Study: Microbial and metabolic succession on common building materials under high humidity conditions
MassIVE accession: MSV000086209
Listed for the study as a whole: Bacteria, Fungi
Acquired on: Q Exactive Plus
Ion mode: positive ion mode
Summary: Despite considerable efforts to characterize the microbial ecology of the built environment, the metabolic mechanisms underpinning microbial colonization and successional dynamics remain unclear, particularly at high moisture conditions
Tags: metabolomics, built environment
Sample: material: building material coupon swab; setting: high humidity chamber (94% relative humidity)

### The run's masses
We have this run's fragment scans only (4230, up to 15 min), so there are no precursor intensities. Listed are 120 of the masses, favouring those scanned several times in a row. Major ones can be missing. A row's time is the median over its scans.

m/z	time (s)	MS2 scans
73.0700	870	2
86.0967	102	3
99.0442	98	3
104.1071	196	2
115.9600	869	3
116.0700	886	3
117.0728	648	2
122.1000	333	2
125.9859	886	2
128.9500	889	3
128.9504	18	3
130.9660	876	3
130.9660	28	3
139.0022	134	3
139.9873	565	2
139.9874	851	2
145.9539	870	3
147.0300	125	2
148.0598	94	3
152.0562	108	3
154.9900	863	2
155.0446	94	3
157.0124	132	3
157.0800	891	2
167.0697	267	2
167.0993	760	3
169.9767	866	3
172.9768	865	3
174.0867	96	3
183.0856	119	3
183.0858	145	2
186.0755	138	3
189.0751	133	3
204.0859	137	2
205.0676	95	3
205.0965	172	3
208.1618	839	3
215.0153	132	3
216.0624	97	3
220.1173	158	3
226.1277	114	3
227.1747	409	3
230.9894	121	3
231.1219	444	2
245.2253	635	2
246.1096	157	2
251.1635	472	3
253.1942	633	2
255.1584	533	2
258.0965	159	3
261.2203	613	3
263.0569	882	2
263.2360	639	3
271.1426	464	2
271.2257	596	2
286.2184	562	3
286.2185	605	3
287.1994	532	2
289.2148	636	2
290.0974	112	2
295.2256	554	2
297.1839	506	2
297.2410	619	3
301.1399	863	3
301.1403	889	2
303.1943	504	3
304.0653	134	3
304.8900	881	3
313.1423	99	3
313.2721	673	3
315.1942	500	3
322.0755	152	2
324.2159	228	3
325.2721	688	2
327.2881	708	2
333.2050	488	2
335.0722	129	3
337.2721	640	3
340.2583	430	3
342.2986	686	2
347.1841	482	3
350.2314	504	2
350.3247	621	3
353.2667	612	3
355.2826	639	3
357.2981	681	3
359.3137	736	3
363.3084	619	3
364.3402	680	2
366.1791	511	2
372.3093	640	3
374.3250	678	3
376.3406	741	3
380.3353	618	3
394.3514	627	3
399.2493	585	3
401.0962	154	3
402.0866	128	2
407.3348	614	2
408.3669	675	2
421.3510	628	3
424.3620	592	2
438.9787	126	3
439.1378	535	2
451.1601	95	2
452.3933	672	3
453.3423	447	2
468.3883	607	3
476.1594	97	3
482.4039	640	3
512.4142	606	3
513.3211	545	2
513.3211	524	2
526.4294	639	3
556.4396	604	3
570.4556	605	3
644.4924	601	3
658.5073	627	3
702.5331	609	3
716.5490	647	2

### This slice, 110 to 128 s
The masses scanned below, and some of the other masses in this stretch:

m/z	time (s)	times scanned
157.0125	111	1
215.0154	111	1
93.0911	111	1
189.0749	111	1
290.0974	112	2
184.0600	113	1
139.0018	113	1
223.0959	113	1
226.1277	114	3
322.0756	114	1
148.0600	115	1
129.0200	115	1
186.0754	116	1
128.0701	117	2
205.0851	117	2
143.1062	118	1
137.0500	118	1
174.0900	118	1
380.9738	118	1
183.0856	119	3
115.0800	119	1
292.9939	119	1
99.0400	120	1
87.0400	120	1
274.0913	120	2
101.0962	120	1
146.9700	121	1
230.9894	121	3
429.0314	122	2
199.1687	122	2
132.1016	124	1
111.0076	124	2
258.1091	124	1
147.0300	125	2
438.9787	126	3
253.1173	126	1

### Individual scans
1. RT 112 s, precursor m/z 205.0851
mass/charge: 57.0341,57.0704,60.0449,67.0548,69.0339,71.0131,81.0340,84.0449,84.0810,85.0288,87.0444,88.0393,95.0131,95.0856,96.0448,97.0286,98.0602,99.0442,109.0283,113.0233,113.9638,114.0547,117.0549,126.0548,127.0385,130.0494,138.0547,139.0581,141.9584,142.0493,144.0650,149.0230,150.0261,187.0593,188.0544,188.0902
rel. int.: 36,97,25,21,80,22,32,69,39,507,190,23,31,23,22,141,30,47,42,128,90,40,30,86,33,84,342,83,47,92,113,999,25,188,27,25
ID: The ion is C12H13O3+. Estimated probability 0.96.
Candidates for C12H14O4 [M+H-H2O]+, with the chance of each: Monobutyl phthalate, CCCCOC(=O)c1ccccc1C(=O)O (0.26); Diethyl phthalate, CCOC(=O)c1ccccc1C(=O)OCC (0.06); other (0.68)
Peak formulas, by exact mass: 57.0704 C4H9+ loss of C8H4O3; 69.0339 C4H5O+ loss of C8H8O2; 85.0288 C4H5O2+ loss of C8H8O; 87.0444 C4H7O2+ loss of C8H6O; 97.0286 C5H5O2+ loss of C7H8O; 99.0442 C5H7O2+ loss of C7H6O; 109.0283 C6H5O2+ loss of C6H8O; 113.0233 C5H5O3+ loss of C7H8; 149.0230 C8H5O3+ loss of C4H8

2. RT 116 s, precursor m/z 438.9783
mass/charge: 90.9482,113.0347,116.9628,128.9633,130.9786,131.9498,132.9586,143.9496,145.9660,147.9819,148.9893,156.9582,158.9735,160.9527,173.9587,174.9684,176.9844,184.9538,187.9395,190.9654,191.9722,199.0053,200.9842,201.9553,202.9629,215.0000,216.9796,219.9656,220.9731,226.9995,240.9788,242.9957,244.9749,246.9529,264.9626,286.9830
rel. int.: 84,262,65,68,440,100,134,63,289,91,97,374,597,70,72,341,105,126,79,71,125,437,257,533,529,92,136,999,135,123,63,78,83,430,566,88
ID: Reads as inorganic or metal-containing ion. Estimated probability 0.80.

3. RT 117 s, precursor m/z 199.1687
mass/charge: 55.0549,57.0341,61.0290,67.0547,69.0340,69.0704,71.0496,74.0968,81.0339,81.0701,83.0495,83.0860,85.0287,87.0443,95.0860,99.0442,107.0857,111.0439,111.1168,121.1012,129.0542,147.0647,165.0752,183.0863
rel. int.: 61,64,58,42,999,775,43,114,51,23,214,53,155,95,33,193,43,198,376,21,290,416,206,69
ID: The ion is C12H23O2+. Estimated probability 0.91.
Peak formulas, by exact mass: 55.0549 C4H7+ loss of C8H16O2; 57.0341 C3H5O+ loss of C9H18O; 61.0290 C2H5O2+ loss of C10H18; 67.0547 C5H7+ loss of C7H16O2; 69.0340 C4H5O+ loss of C8H18O; 69.0704 C5H9+ loss of C7H14O2; 71.0496 C4H7O+ loss of C8H16O; 81.0339 C5H5O+; 83.0495 C5H7O+ loss of C7H16O; 83.0860 C6H11+ loss of C6H12O2; 85.0287 C4H5O2+ loss of C8H18; 87.0443 C4H7O2+ loss of C8H16; 99.0442 C5H7O2+ loss of C7H16; 107.0857 C8H11+; 111.1168 C8H15+ loss of C4H8O2

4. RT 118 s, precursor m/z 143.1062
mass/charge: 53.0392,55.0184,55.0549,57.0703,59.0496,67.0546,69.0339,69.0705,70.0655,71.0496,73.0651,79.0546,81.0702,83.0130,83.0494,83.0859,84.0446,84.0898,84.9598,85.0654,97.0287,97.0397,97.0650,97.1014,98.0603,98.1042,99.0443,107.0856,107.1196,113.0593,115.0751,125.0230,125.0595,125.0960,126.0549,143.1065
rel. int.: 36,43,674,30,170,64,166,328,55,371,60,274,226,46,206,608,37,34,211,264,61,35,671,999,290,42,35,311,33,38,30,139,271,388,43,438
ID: Ion C8H15O2+, likely [M+H]+ of C8H14O2; structure open. Estimated probability 0.81.
Peak formulas, by exact mass: 55.0184 C3H3O+ loss of C5H12O; 55.0549 C4H7+ loss of C4H8O2; 59.0496 C3H7O+ loss of C5H8O; 67.0546 C5H7+ loss of C3H8O2; 69.0339 C4H5O+ loss of C4H10O; 69.0705 C5H9+ loss of C3H6O2; 71.0496 C4H7O+ loss of C4H8O; 73.0651 C4H9O+ loss of C4H6O; 79.0546 C6H7+; 81.0702 C6H9+ loss of C2H6O2; 83.0494 C5H7O+ loss of C3H8O; 83.0859 C6H11+ loss of C2H4O2; 85.0654 C5H9O+ loss of C3H6O; 97.0650 C6H9O+ loss of C2H6O; 97.1014 C7H13+ loss of CH2O2; 107.0856 C8H11+ loss of 2 H2O; 125.0960 C8H13O+ loss of H2O; 143.1065 precursor

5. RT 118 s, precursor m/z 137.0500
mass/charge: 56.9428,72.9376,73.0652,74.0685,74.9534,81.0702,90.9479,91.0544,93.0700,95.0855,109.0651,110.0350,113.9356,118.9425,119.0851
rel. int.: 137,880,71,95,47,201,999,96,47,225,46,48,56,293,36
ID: By mass alone: 73.0652 C4H9O+.

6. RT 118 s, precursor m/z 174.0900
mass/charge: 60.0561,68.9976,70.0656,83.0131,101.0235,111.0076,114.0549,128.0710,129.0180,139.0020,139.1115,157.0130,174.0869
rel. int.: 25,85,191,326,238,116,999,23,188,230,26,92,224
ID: By mass alone: 101.0235 C4H5O3+, 70.0656 C4H8N+. Commonly read as 70.0656 (proline immonium), though other structures fit.

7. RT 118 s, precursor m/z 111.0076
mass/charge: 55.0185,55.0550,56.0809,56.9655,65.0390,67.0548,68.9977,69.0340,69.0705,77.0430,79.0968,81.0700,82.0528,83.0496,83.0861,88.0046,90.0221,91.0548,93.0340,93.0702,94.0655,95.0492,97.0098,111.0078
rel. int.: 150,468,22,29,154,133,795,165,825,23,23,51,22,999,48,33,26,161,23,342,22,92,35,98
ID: The ion is C5H3O3+. Possibly formed in the source. Much of the strong signal is not assigned to this ion.

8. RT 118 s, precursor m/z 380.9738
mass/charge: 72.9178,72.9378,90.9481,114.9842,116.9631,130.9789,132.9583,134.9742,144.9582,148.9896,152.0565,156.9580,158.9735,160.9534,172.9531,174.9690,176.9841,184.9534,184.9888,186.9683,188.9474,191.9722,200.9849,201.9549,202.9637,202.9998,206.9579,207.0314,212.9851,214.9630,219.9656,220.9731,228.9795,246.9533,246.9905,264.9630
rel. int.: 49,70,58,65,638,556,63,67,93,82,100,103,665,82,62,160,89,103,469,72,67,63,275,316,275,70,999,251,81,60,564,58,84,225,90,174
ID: Reads as inorganic or metal-containing ion. Estimated probability 0.65.

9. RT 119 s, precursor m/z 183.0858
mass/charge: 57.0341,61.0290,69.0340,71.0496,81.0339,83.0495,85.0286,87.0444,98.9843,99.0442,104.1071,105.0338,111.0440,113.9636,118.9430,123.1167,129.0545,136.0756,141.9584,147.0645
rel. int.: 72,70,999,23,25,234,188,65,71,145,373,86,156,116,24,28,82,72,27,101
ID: Likely Mannitol, OCC(O)C(O)C(O)C(O)CO or a close isomer (C6H14O6, [M+H]+). Estimated probability 0.87.
Peak formulas, by exact mass: 57.0341 C3H5O+; 61.0290 C2H5O2+ loss of C4H10O4; 69.0340 C4H5O+; 83.0495 C5H7O+; 85.0286 C4H5O2+; 87.0444 C4H7O2+; 99.0442 C5H7O2+; 111.0440 C6H7O2+; 129.0545 C6H9O3+ loss of 3 H2O; 147.0645 C6H11O4+ loss of 2 H2O

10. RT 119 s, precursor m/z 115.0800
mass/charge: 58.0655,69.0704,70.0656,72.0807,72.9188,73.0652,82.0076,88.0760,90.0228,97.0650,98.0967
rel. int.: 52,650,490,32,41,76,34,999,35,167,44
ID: No confident match or formula.

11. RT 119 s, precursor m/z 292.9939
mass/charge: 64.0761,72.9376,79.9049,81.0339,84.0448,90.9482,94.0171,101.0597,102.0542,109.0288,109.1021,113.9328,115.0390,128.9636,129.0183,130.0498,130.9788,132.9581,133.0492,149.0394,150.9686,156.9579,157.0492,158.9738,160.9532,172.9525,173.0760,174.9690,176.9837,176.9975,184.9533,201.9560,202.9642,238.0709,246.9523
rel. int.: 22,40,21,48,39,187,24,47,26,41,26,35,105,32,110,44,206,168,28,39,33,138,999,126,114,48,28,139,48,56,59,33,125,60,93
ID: Mass differences fit C5H8O4 to 160.9532. Ranked ion formulas (unconfirmed): C7H12NaO7P2+, score 0.17.

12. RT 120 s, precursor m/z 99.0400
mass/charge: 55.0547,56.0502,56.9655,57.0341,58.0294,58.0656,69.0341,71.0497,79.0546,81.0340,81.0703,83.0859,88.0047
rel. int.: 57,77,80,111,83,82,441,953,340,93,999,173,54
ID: Unknown.

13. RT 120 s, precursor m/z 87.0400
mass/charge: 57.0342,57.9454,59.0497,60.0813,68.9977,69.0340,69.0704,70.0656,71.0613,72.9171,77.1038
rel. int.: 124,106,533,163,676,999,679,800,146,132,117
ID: Not annotated.

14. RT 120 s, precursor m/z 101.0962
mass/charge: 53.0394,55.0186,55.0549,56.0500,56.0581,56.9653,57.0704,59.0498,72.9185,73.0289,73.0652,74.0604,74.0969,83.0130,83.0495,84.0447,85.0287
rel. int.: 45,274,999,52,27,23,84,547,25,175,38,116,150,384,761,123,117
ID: Ion C6H13O+, likely [M+H]+ of C6H12O; structure open.

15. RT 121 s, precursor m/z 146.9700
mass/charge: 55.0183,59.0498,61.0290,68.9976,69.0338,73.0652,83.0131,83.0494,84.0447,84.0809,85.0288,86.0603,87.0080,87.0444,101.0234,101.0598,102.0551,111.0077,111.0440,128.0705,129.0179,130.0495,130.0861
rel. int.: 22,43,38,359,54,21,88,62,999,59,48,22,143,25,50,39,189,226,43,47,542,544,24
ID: No confident match or formula.

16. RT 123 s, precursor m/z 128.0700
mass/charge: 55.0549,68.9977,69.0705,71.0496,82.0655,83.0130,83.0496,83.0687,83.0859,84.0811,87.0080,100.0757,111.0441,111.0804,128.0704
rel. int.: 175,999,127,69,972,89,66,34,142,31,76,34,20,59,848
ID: The ion is C6H10NO2+. Estimated probability 0.98.
Peak formulas, by exact mass: 55.0549 C4H7+ loss of C2H3NO2; 68.9977 C3HO2+ loss of C3H9N; 69.0705 C5H9+ loss of CHNO2; 71.0496 C4H7O+ loss of C2H3NO; 82.0655 C5H8N+ loss of CH2O2; 83.0130 C4H3O2+ loss of C2H7N; 83.0496 C5H7O+ loss of CH3NO; 128.0704 precursor

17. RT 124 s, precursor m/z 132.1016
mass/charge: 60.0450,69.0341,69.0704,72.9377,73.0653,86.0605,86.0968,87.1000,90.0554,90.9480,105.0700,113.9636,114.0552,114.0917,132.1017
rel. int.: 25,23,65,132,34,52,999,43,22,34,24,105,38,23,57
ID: Ion C6H14NO2+, likely [M+H]+ of C6H13NO2; structure open. Estimated probability 0.97. Likely class: Carboxylic acids and derivatives.
Candidates for C6H13NO2 [M+H]+, with the chance of each: Leucine, CC(C)CC(N)C(=O)O (0.28); Isoleucine, CCC(C)C(N)C(=O)O (0.12); Norleucine, CCCCC(N)C(=O)O (0.05); other (0.55)
Peak formulas, by exact mass: 69.0704 C5H9+ loss of CH5NO2; 86.0605 C4H8NO+ loss of C2H6O; 86.0968 C5H12N+ loss of CH2O2; 132.1017 precursor

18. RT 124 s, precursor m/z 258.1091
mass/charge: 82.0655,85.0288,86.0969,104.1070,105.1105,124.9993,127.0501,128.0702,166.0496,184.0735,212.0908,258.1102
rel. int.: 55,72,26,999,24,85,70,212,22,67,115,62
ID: The ion is C8H21NO6P+. Estimated probability 0.96.
Peak formulas, by exact mass: 82.0655 C5H8N+; 85.0288 C4H5O2+; 104.1070 C5H14NO+ loss of C3H7O5P; 124.9993 C2H6O4P+ loss of C6H15NO2; 128.0702 C6H10NO2+; 184.0735 C5H15NO4P+ loss of C3H6O2; 258.1102 precursor

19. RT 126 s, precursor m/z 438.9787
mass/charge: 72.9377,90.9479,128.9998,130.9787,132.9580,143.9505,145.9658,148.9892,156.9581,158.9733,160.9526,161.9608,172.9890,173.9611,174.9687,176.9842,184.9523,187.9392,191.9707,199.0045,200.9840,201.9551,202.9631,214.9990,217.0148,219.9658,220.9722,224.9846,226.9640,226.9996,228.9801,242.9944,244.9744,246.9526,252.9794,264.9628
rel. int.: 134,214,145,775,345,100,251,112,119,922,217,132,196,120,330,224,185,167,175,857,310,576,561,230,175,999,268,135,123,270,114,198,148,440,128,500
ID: Reads as inorganic or metal-containing ion. Estimated probability 0.80.

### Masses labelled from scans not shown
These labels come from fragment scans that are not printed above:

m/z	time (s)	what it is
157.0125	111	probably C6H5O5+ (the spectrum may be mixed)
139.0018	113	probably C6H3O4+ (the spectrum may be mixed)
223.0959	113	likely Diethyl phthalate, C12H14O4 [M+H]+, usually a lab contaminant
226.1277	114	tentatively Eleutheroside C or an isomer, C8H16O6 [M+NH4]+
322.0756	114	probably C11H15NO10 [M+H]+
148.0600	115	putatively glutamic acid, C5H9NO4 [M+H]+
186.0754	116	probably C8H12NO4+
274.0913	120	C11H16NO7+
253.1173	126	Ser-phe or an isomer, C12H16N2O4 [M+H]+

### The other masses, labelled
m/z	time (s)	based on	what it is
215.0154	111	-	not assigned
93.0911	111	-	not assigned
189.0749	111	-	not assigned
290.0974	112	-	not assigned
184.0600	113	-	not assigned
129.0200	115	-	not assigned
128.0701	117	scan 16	C6H10NO2+
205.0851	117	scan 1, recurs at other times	C12H13O3+ (perhaps background, or a peak's tail)
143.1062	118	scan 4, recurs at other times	probably C8H14O2 [M+H]+ (perhaps background, or a peak's tail)
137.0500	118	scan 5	not assigned
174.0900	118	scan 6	not assigned
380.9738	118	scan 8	probably an inorganic or metal-containing ion
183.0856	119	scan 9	likely Mannitol or an isomer, C6H14O6 [M+H]+
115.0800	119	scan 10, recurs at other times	not assigned (perhaps background, or a peak's tail)
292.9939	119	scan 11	not assigned
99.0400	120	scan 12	not assigned
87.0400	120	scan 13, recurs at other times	not assigned (perhaps background, or a peak's tail)
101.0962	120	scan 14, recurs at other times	probably C6H12O [M+H]+ (perhaps background, or a peak's tail)
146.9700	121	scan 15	not assigned
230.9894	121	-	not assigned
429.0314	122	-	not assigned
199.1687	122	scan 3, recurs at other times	C12H23O2+ (perhaps background, or a peak's tail)
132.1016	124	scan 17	probably C6H13NO2 [M+H]+
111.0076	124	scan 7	probably C5H3O3+ (the spectrum may be mixed)
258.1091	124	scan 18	C8H21NO6P+
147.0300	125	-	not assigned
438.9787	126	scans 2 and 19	probably an inorganic or metal-containing ion